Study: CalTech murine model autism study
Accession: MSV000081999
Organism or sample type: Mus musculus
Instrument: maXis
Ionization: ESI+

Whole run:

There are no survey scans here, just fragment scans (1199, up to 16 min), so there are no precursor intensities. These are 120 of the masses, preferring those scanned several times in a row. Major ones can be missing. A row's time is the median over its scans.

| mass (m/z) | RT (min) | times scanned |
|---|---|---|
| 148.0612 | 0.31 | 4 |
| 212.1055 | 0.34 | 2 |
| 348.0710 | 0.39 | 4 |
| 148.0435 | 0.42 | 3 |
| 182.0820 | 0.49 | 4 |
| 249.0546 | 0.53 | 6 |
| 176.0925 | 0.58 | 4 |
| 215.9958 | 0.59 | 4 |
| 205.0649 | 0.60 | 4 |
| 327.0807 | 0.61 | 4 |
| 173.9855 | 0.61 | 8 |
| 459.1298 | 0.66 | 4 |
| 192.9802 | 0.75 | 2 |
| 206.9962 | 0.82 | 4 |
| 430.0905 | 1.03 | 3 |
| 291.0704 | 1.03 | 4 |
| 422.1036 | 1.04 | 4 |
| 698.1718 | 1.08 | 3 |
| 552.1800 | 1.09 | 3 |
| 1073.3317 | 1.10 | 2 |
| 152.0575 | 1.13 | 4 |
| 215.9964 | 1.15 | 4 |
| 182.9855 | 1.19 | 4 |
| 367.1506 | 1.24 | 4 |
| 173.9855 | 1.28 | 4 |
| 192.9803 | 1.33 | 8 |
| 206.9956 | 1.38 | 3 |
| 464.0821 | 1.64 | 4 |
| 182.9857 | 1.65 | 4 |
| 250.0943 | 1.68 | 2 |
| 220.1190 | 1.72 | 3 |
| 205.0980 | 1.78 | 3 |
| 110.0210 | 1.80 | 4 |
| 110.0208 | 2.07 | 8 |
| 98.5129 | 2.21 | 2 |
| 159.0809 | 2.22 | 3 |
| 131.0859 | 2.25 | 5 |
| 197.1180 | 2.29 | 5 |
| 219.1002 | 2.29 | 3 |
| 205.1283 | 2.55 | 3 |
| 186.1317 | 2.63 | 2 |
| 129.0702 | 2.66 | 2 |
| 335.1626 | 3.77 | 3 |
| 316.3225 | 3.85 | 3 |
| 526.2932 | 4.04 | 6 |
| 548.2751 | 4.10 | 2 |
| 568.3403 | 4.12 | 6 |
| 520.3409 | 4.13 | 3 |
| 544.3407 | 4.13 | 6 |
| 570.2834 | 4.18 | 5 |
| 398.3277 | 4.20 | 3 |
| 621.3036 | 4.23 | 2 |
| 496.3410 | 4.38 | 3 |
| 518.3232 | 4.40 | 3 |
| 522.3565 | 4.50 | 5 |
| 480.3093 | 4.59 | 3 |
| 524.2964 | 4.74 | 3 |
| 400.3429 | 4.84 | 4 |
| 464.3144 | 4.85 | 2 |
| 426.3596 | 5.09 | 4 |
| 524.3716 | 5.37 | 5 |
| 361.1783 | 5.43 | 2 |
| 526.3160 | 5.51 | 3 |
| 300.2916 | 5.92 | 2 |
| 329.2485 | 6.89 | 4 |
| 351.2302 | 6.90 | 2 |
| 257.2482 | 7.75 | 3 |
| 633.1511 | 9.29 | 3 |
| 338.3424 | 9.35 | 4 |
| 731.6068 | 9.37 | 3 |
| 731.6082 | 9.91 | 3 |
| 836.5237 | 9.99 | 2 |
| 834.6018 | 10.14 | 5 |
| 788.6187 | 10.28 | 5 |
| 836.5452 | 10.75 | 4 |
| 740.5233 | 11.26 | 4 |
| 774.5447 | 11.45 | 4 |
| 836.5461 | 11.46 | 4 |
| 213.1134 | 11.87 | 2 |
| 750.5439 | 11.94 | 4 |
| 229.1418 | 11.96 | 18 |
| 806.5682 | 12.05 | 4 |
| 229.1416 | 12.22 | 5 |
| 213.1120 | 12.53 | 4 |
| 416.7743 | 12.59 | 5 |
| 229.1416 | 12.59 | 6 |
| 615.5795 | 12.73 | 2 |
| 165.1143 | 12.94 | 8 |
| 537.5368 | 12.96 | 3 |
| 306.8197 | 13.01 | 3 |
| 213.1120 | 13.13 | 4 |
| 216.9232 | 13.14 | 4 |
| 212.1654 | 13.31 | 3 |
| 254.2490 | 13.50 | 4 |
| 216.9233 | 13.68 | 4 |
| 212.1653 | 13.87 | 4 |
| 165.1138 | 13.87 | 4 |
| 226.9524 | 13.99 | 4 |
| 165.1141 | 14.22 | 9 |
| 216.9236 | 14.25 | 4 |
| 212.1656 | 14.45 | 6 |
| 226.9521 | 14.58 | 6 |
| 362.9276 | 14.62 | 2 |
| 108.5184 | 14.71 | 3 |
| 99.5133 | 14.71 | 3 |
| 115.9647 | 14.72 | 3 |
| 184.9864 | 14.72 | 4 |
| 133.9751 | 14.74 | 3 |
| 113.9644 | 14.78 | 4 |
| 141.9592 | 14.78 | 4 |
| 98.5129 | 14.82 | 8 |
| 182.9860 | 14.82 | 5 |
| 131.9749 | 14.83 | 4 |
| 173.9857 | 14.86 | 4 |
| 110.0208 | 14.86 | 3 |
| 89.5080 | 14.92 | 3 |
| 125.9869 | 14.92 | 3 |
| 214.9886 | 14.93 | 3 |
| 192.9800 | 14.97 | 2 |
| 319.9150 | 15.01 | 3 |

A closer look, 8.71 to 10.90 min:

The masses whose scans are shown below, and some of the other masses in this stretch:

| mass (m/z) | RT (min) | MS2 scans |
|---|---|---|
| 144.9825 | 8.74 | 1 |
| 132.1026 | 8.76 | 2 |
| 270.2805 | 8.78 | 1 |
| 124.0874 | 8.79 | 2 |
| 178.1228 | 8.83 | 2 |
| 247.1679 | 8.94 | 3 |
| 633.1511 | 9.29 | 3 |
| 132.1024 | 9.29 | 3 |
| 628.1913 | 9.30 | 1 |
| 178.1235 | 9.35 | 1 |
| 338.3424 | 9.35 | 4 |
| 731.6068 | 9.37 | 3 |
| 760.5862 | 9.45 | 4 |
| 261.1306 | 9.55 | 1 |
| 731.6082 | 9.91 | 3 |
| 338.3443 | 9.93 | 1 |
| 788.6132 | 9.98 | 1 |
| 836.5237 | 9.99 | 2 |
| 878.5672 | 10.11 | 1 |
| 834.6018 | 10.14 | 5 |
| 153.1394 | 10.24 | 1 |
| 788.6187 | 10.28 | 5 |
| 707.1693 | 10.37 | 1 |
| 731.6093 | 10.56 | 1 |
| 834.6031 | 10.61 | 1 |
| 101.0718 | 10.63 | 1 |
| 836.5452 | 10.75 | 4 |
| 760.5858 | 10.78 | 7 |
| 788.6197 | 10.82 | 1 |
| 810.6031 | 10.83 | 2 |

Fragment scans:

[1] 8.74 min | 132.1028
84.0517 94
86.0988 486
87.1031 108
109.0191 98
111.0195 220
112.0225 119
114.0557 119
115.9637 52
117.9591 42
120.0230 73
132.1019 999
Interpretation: Composition C6H14NO2+; not identified further. A better scan would help confirm this.

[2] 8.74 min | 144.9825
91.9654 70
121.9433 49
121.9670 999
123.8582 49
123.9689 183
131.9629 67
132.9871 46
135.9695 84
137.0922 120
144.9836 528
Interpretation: Reads as inorganic or metal-containing ion.

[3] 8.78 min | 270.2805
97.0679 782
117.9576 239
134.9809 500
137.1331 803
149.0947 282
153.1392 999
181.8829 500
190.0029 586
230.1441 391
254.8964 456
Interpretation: Unknown.

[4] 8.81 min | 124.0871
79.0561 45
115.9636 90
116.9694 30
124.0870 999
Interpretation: Ion formula probably C6H10N3+.

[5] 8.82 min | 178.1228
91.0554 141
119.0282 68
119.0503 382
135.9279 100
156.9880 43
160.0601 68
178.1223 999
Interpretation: Ion formula probably C11H16NO+. A better scan would help confirm this.

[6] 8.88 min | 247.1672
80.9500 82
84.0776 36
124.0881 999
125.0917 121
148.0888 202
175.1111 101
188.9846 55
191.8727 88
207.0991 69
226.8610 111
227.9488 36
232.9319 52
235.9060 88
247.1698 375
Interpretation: Ion formula probably C16H23O2+.
Peak assignments: 247.1698: C16H23O2+ precursor | 175.1111: C12H15O+ loss of C4H8O

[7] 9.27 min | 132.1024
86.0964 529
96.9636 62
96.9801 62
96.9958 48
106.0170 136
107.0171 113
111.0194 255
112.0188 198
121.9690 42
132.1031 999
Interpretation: [M+H]+ of C6H13NO2; a weak lead is Leucine, CC(C)CC(N)C(=O)O or something close to it.

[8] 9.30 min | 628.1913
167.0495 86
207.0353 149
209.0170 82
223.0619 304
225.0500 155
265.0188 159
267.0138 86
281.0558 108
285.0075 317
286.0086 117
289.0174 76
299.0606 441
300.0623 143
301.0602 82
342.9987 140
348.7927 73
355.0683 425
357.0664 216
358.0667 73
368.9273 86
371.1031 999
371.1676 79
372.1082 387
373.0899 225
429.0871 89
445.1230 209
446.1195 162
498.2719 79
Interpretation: Reads as siloxane background ion.

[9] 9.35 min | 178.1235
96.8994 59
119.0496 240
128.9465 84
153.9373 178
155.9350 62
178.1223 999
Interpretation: Ion formula probably C11H16NO+. A better scan would help confirm this.

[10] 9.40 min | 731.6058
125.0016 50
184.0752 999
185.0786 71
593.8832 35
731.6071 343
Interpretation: Composition C41H84N2O6P+; not identified further. A better scan would help confirm this.
Peak assignments: 731.6071: C41H84N2O6P+ precursor | 184.0752: C12H10NO+

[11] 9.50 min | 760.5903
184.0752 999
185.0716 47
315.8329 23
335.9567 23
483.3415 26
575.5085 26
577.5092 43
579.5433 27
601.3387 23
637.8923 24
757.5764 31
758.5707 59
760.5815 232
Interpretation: Likely formula C42H82NO8P ([M+H]+, ion C42H83NO8P+).
Peak assignments: 760.5815: C42H83NO8P+ precursor | 184.0752: C12H10NO+

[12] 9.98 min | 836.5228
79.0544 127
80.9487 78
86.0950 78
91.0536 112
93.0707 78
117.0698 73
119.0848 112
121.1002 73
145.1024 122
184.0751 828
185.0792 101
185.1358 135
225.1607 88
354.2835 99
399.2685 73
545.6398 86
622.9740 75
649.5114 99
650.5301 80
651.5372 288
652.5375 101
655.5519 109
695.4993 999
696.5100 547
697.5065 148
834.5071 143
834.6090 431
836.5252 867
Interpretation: Ion formula probably C49H75NO8P+.
Peak assignments: 836.5252: C49H75NO8P+ precursor | 696.5100: C43H71NO4P+ loss of C6H4O4 | 651.5372: C43H71O4+ loss of C6H4NO4P | 399.2685: C29H35O+ | 225.1607: C10H26O3P+ | 184.0751: C12H10NO+ | 121.1002: C9H13+ | 119.0848: C9H11+ | 117.0698: C9H9+ | 93.0707: C7H9+ | 91.0536: C7H7+ | 86.0950: C5H12N+ | 79.0544: C6H7+

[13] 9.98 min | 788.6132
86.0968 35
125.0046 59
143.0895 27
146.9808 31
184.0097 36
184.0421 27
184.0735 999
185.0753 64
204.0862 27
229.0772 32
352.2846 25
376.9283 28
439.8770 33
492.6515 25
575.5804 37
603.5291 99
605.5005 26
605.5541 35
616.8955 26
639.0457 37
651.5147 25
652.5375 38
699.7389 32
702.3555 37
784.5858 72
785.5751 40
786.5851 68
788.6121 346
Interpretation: Likely formula C44H86NO8P ([M+H]+, ion C44H87NO8P+). Likely class: Glycerophospholipids.
Peak assignments: 788.6121: C44H87NO8P+ precursor | 603.5291: C39H71O4+ | 184.0735: C5H15NO4P+

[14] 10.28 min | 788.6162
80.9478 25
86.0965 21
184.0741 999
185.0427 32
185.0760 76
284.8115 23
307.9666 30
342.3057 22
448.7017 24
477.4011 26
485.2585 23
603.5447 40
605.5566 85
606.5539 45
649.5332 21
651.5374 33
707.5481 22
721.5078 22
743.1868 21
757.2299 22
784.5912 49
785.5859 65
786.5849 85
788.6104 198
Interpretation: [M+H]+ of PC 36:1, C44H86NO8P (rule-based lipid annotation).
Peak assignments: 788.6104: C44H87NO8P+ precursor | 606.5539: C35H77NO4P+ loss of C9H10O4

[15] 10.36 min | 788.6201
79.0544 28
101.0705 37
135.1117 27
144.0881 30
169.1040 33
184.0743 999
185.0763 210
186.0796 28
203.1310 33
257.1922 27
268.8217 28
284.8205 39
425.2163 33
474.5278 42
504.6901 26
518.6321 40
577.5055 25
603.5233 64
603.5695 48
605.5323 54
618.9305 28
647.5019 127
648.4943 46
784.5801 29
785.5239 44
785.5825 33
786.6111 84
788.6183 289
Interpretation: PC 36:1, C44H86NO8P, [M+H]+; phosphatidylcholine by its class-specific fragments.
Peak assignments: 788.6183: C44H87NO8P+ precursor | 648.4943: C35H71NO7P+ loss of C9H16O | 647.5019: C36H72O7P+ loss of C8H15NO | 603.5695: C40H75O3+ loss of C4H12NO5P

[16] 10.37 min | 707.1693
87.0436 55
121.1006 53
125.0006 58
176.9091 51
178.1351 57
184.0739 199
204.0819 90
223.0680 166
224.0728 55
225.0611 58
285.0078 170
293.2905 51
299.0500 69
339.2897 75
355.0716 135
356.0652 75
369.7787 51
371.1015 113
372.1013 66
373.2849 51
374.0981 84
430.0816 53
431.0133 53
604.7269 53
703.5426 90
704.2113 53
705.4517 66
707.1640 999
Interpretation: Small ions: 121.1006 C9H13+, 87.0436 C4H7O2+.

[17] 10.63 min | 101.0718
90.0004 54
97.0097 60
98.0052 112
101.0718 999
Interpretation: Ion formula probably C4H9N2O+. A better scan would help confirm this.

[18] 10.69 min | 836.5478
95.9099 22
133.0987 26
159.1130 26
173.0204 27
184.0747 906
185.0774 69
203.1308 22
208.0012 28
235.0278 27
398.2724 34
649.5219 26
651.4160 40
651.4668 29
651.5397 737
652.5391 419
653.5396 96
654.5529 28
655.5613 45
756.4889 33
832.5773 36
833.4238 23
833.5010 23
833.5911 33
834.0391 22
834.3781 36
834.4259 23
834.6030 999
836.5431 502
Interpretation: Level 3: PS 40:6 | C46H78NO10P | [M+H]+.

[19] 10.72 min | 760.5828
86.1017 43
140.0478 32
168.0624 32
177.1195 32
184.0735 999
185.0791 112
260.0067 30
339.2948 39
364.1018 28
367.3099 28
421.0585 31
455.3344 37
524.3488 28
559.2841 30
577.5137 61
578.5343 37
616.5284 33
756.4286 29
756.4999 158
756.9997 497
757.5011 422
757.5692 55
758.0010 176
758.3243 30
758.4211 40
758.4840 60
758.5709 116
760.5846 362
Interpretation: Level 3: PC 34:1 | C42H82NO8P | [M+H]+.
Peak assignments: 760.5846: C42H83NO8P+ precursor | 184.0735: C5H15NO4P+

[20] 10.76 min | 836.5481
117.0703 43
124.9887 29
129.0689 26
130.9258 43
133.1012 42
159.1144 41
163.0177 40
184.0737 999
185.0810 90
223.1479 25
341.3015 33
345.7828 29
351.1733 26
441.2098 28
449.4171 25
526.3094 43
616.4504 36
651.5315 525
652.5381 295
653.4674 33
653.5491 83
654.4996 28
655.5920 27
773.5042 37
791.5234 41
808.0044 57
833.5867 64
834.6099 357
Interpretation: Likely formula C46H78NO10P ([M+H]+, ion C46H79NO10P+).
Peak assignments: 791.5234: C45H76O9P+ loss of CH3NO | 653.5491: C43H73O4+ loss of C3H6NO6P | 526.3094: C24H49NO9P+ | 185.0810: C9H13O4+ | 184.0737: C5H15NO4P+ | 133.1012: C10H13+ | 117.0703: C9H9+

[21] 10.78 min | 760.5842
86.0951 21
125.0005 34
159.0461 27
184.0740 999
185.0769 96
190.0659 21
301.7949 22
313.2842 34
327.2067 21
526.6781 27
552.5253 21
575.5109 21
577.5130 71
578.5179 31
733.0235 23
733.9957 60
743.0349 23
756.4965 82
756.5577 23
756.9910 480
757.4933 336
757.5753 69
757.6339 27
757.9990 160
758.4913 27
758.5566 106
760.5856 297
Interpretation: Level 3: PC 34:1 | C42H82NO8P | [M+H]+.

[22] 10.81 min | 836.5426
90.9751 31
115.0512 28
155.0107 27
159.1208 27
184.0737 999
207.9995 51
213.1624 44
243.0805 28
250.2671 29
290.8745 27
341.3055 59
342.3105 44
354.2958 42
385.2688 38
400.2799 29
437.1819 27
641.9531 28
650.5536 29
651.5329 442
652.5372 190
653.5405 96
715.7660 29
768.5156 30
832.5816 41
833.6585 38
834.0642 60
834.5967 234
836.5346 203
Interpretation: Lipid: PS 40:6 (C46H78NO10P, [M+H]+).
Peak assignments: 836.5346: C46H79NO10P+ precursor | 341.3055: C21H41O3+ | 213.1624: C16H21+ | 207.9995: C5H7NO6P+

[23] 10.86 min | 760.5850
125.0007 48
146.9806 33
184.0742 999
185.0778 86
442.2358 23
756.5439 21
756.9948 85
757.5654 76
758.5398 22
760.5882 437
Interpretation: Likely formula C42H82NO8P ([M+H]+, ion C42H83NO8P+).
Peak assignments: 760.5882: C42H83NO8P+ precursor | 125.0007: C2H6O4P+

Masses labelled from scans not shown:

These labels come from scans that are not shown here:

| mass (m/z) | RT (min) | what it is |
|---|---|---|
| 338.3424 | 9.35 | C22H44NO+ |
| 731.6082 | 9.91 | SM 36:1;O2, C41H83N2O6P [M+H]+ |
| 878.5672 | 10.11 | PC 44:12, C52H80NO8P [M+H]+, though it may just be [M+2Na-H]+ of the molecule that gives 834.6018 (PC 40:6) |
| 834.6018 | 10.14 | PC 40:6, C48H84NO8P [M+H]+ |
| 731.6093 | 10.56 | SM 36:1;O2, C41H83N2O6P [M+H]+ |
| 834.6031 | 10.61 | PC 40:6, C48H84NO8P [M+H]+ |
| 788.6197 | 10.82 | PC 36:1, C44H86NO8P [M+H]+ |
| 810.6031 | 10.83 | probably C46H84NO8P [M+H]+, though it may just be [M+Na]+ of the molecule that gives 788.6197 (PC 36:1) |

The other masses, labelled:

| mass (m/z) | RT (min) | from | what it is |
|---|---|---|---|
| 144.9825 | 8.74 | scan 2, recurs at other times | probably an inorganic or metal-containing ion (perhaps background, or a peak's tail) |
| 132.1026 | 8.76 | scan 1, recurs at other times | probably C6H14NO2+ (perhaps background, or a peak's tail) |
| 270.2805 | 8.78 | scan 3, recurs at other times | unassigned (perhaps background, or a peak's tail) |
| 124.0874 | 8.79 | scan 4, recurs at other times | tentatively C6H10N3+ (perhaps background, or a peak's tail) |
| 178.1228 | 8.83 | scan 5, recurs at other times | tentatively C11H16NO+ (perhaps background, or a peak's tail) |
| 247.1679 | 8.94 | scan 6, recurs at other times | tentatively C16H23O2+ (perhaps background, or a peak's tail) |
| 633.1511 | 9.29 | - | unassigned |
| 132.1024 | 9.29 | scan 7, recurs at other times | tentatively Leucine or an isomer, C6H13NO2 [M+H]+ (perhaps background, or a peak's tail) |
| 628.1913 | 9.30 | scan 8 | probably a siloxane background ion |
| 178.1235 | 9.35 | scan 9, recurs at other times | tentatively C11H16NO+ (perhaps background, or a peak's tail) |
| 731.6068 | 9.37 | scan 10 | probably C41H84N2O6P+ |
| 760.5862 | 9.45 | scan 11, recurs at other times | probably C42H82NO8P [M+H]+ (perhaps background, or a peak's tail) |
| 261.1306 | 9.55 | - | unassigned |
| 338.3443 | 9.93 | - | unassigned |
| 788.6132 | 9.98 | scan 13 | probably C44H86NO8P [M+H]+ |
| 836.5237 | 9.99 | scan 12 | tentatively C49H75NO8P+ |
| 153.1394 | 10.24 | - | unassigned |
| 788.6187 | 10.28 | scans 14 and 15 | PC 36:1, C44H86NO8P [M+H]+ |
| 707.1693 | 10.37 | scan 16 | unassigned |
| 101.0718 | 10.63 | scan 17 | tentatively C4H9N2O+ |
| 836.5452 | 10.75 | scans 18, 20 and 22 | PS 40:6, C46H78NO10P [M+H]+ |
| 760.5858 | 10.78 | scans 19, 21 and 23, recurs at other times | PC 34:1, C42H82NO8P [M+H]+ (perhaps background, or a peak's tail) |